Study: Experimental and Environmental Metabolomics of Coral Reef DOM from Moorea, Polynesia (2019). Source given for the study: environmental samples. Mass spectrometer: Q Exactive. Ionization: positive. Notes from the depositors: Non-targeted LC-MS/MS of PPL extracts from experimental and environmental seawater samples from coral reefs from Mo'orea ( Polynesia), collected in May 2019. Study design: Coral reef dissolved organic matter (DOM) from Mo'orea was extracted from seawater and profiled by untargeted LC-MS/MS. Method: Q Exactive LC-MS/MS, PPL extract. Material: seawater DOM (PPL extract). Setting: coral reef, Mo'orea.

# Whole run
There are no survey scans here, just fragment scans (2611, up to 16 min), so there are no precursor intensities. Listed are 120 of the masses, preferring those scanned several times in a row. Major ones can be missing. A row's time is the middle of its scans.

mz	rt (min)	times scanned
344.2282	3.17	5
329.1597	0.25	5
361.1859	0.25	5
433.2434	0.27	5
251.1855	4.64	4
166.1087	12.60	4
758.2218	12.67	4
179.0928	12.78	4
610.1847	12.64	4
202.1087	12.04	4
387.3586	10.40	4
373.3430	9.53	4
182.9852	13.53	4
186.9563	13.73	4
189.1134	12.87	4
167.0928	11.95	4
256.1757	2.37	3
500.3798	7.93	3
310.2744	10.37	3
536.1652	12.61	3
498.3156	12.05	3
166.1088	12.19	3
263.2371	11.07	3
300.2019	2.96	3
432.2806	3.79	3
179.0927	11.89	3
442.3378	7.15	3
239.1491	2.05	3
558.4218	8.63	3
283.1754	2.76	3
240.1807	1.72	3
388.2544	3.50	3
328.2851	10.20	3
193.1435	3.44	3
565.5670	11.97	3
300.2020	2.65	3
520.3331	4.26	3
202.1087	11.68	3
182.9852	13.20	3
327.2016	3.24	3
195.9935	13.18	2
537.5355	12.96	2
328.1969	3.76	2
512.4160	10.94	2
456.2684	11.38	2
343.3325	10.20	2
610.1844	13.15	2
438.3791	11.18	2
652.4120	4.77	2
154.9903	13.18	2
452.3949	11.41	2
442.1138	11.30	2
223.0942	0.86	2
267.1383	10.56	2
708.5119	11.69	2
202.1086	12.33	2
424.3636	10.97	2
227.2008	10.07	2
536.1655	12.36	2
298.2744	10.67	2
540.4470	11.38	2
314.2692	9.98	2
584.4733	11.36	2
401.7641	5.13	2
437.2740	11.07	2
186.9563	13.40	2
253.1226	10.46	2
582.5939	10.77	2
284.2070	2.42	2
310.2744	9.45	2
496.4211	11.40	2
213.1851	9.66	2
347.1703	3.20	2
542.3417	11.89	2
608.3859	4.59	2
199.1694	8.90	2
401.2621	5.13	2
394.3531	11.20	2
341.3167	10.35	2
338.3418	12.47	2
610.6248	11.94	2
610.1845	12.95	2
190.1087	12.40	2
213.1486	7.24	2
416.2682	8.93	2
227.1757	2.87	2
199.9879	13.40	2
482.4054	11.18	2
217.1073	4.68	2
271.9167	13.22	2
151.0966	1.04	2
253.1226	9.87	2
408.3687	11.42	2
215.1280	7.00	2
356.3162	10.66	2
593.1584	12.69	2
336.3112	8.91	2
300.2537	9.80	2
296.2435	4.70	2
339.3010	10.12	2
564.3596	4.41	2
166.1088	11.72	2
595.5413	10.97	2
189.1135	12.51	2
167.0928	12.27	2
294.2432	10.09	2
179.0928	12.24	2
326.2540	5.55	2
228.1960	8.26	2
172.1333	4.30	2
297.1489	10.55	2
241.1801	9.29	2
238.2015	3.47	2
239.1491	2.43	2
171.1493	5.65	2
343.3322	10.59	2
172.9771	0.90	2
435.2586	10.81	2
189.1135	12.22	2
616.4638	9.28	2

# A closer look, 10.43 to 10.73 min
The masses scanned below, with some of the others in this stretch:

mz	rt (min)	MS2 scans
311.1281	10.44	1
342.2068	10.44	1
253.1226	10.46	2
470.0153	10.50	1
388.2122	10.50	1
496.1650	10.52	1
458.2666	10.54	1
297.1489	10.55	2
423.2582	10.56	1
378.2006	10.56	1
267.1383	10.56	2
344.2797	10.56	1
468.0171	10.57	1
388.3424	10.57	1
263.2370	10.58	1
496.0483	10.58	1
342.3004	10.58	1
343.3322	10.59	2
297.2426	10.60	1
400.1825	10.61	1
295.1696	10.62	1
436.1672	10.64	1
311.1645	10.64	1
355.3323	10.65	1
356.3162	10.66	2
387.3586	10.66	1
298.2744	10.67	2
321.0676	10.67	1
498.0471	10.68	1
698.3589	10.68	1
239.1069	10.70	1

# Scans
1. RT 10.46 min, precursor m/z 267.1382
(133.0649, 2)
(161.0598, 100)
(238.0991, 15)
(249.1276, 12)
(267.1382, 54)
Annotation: Composition C18H19O2+; not identified further. Confidence 0.99.

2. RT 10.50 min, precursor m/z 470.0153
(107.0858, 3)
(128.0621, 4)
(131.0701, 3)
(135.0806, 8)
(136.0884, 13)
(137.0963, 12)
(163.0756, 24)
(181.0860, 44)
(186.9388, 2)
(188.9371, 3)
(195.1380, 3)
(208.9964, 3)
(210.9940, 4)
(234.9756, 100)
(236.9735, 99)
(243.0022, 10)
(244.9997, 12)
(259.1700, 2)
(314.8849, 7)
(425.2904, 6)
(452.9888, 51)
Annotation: Formula candidates: C18H14Cl2N3O8+, score 0.45; C23H18BrClNO3+, score 0.10. Losses from the precursor: NH3 to 452.9888. By mass alone: 137.0963 C9H13O+, 135.0806 C9H11O+.

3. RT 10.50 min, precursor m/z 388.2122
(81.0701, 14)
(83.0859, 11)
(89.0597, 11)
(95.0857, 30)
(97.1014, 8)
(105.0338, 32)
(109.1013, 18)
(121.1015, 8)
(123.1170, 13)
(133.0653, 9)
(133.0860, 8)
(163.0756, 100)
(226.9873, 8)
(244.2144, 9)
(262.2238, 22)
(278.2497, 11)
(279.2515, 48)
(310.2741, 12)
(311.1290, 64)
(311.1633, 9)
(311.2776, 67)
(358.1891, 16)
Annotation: C22H30NO5+; most likely C22H26O5 as [M+NH4]+. No structure assigned. A better scan would help confirm this. Confidence 0.81.

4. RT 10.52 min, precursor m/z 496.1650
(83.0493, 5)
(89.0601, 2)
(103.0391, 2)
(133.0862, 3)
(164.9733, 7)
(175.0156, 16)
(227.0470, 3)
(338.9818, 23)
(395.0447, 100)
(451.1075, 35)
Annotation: Formula candidates: C23H32NO7P2+, score 0.31. Losses from the precursor: C2H7N to 451.1075. By mass alone: 83.0493 C5H7O+.

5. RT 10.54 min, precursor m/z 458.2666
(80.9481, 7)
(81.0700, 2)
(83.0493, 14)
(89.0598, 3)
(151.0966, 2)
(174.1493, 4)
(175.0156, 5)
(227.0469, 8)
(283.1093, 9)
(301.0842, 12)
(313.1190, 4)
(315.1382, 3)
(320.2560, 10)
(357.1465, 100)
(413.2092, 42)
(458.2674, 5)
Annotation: Formula candidates: C23H41NO6P+, score 0.62. If right, neutral C23H40NO6P, [M+H]+. Losses from the precursor: C2H7N to 413.2092. By mass alone: 83.0493 C5H7O+.

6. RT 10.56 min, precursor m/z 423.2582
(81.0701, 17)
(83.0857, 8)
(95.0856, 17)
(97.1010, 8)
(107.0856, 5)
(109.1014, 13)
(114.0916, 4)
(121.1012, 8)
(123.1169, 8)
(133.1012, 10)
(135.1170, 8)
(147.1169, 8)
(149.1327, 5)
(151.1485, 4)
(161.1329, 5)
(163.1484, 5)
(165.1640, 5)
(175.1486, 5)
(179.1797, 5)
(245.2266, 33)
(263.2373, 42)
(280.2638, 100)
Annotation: By mass alone: 133.1012 C10H13+, 109.1014 C8H13+, 95.0856 C7H11+, 83.0857 C6H11+, 81.0701 C6H9+.

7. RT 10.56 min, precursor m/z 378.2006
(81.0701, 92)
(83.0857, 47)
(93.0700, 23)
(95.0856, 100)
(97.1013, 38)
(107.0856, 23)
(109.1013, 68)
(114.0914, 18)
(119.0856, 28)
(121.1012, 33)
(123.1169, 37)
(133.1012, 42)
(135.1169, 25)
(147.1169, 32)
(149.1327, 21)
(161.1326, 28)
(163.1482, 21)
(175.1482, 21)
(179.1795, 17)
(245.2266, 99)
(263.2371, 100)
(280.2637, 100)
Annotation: By mass alone: 133.1012 C10H13+, 109.1013 C8H13+, 95.0856 C7H11+, 83.0857 C6H11+, 81.0701 C6H9+.

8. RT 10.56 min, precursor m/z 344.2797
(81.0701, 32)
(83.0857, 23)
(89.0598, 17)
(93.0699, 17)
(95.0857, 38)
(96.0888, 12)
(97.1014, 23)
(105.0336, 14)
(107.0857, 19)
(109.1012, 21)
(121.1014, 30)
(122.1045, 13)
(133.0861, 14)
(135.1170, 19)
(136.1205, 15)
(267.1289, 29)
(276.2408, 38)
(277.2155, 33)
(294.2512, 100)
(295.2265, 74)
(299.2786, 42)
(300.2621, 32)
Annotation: C19H38NO4+; most likely C19H34O4 as [M+NH4]+. No structure assigned. Confidence 0.76.

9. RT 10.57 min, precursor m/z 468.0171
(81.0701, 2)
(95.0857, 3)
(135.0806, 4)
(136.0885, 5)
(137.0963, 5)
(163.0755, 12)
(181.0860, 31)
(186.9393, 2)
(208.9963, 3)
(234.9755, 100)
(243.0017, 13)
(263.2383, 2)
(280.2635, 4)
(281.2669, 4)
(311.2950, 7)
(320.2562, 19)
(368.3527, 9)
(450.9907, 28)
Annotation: Formula candidates: C17H14N3O9S2+, score 0.73. Losses from the precursor: NH3 to 450.9907. By mass alone: 137.0963 C9H13O+.

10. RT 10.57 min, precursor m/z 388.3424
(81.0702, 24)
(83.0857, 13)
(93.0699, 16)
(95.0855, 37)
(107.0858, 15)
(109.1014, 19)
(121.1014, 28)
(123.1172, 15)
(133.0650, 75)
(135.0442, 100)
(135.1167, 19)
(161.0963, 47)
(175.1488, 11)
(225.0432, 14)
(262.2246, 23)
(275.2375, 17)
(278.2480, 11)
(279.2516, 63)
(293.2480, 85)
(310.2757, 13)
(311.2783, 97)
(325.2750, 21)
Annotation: Best ion formula, uncertain: C22H46NO4+. Confidence 0.65.

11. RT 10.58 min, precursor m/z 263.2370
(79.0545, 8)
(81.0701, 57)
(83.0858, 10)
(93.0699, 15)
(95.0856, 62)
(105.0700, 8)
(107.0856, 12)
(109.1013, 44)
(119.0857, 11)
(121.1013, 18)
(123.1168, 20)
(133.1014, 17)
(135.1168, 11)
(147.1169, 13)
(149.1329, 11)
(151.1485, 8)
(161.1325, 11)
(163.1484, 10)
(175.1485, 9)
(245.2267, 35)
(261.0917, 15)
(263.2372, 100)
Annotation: Composition C18H31O+; not identified further. Confidence 1.00.

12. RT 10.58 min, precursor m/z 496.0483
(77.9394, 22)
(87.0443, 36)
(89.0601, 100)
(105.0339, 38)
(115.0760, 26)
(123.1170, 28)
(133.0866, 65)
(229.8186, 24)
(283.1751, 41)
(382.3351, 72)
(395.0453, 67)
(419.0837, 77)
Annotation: By mass alone: 123.1170 C9H15+, 89.0601 C4H9O2+, 87.0443 C4H7O2+.

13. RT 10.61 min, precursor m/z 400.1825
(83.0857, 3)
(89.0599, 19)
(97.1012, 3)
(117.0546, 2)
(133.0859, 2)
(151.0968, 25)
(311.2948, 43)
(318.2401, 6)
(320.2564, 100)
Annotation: By mass alone: 151.0968 C6H15O4+, 89.0599 C4H9O2+.

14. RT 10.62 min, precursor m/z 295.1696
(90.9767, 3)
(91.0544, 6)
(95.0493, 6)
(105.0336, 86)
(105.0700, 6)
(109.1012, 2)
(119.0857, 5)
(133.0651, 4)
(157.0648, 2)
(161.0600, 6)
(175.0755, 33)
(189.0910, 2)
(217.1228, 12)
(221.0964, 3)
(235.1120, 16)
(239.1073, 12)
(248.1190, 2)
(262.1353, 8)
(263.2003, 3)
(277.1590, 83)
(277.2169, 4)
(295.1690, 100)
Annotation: C20H23O2+; most likely C20H22O2 as [M+H]+. No structure assigned. Confidence 0.98.

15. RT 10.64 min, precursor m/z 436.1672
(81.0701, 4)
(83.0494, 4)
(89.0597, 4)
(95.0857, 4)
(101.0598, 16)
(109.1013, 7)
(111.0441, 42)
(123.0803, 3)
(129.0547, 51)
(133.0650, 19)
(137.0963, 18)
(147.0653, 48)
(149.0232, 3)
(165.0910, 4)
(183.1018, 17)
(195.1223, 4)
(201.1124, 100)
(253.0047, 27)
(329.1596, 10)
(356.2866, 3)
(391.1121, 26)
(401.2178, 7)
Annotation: Formula candidates: C14H30NO14+, score 0.10. By mass alone: 147.0653 C6H11O4+, 137.0963 C9H13O+, 129.0547 C6H9O3+, 111.0441 C6H7O2+, 101.0598 C5H9O2+.

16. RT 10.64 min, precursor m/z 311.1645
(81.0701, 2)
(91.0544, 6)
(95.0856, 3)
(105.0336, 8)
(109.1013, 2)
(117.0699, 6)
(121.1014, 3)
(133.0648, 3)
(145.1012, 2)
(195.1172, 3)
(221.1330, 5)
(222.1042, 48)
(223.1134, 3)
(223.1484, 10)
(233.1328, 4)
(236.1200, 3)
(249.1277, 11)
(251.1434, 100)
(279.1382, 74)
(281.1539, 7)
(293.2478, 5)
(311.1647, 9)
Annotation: Composition C20H23O3+; not identified further. Confidence 0.99.

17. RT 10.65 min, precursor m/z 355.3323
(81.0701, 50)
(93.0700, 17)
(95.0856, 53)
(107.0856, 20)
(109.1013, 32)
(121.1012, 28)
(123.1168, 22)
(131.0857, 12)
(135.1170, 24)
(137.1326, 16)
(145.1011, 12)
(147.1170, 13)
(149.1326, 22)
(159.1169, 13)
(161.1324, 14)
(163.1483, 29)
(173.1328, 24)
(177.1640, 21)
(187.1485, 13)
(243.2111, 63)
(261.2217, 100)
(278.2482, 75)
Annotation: Formula candidates: C21H43N2O2+, score 0.48. By mass alone: 163.1483 C12H19+, 121.1012 C9H13+, 109.1013 C8H13+, 95.0856 C7H11+, 81.0701 C6H9+.

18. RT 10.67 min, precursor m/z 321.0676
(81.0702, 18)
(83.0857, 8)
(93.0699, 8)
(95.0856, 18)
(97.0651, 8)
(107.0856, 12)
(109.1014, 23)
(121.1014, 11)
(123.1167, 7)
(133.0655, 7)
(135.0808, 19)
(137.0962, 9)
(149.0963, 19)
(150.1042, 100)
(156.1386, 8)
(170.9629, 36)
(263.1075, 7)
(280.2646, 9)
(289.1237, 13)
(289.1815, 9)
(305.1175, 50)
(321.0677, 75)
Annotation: By mass alone: 109.1014 C8H13+, 107.0856 C8H11+, 95.0856 C7H11+, 93.0699 C7H9+, 81.0702 C6H9+.

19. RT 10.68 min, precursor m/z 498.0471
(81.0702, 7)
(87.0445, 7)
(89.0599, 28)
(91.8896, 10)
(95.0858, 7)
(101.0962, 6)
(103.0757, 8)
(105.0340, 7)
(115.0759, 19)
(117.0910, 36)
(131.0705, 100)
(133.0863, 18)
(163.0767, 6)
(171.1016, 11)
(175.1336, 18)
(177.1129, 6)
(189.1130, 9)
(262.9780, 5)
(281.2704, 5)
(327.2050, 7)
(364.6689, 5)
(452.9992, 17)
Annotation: Formula candidates: C10H22NNaO18P+, score 0.19. By mass alone: 133.0863 C6H13O3+, 131.0705 C6H11O3+, 117.0910 C6H13O2+, 115.0759 C6H11O2+, 89.0599 C4H9O2+.

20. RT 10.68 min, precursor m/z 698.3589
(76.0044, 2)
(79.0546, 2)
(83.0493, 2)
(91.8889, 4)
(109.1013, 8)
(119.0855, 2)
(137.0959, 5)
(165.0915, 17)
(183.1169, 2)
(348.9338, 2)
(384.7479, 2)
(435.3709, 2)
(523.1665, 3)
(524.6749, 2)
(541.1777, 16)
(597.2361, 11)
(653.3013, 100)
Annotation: Formula candidates: C31H56NO16+, score 0.36; C44H48N3O5+, score 0.11. Losses from the precursor: C2H7N to 653.3013. By mass alone: 165.0915 C10H13O2+, 137.0959 C9H13O+, 109.1013 C8H13+.

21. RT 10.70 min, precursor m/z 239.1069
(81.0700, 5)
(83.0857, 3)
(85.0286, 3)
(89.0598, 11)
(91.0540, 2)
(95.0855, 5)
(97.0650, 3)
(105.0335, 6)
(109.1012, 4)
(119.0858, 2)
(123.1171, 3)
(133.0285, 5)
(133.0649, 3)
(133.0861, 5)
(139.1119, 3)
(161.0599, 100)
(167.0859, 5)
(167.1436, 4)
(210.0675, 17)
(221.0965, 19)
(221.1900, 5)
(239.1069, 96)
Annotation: Best ion formula, uncertain: C16H15O2+. This spectrum alone may not be enough to confirm it. Confidence 0.83.

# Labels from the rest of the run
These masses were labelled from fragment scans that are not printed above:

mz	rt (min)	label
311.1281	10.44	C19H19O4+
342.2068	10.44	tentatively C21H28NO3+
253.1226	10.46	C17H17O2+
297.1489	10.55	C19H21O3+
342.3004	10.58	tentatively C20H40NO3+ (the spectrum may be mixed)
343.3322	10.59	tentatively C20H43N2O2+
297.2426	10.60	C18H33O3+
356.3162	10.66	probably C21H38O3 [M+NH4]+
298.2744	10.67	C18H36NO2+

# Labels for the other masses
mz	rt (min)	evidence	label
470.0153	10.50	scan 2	no label
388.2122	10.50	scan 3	probably C22H26O5 [M+NH4]+
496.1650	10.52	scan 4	no label
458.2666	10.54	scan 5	no label
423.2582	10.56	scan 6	no label
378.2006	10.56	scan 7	no label
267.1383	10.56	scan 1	C18H19O2+
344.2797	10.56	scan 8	probably C19H34O4 [M+NH4]+
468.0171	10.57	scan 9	no label
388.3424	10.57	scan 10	tentatively C22H46NO4+
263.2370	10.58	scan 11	C18H31O+
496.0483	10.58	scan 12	no label
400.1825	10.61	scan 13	no label
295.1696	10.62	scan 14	probably C20H22O2 [M+H]+
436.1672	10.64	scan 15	no label
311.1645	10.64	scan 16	C20H23O3+
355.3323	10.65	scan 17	no label
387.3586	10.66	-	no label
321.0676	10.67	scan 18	no label
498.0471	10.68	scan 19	no label
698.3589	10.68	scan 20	no label
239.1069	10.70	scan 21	tentatively C16H15O2+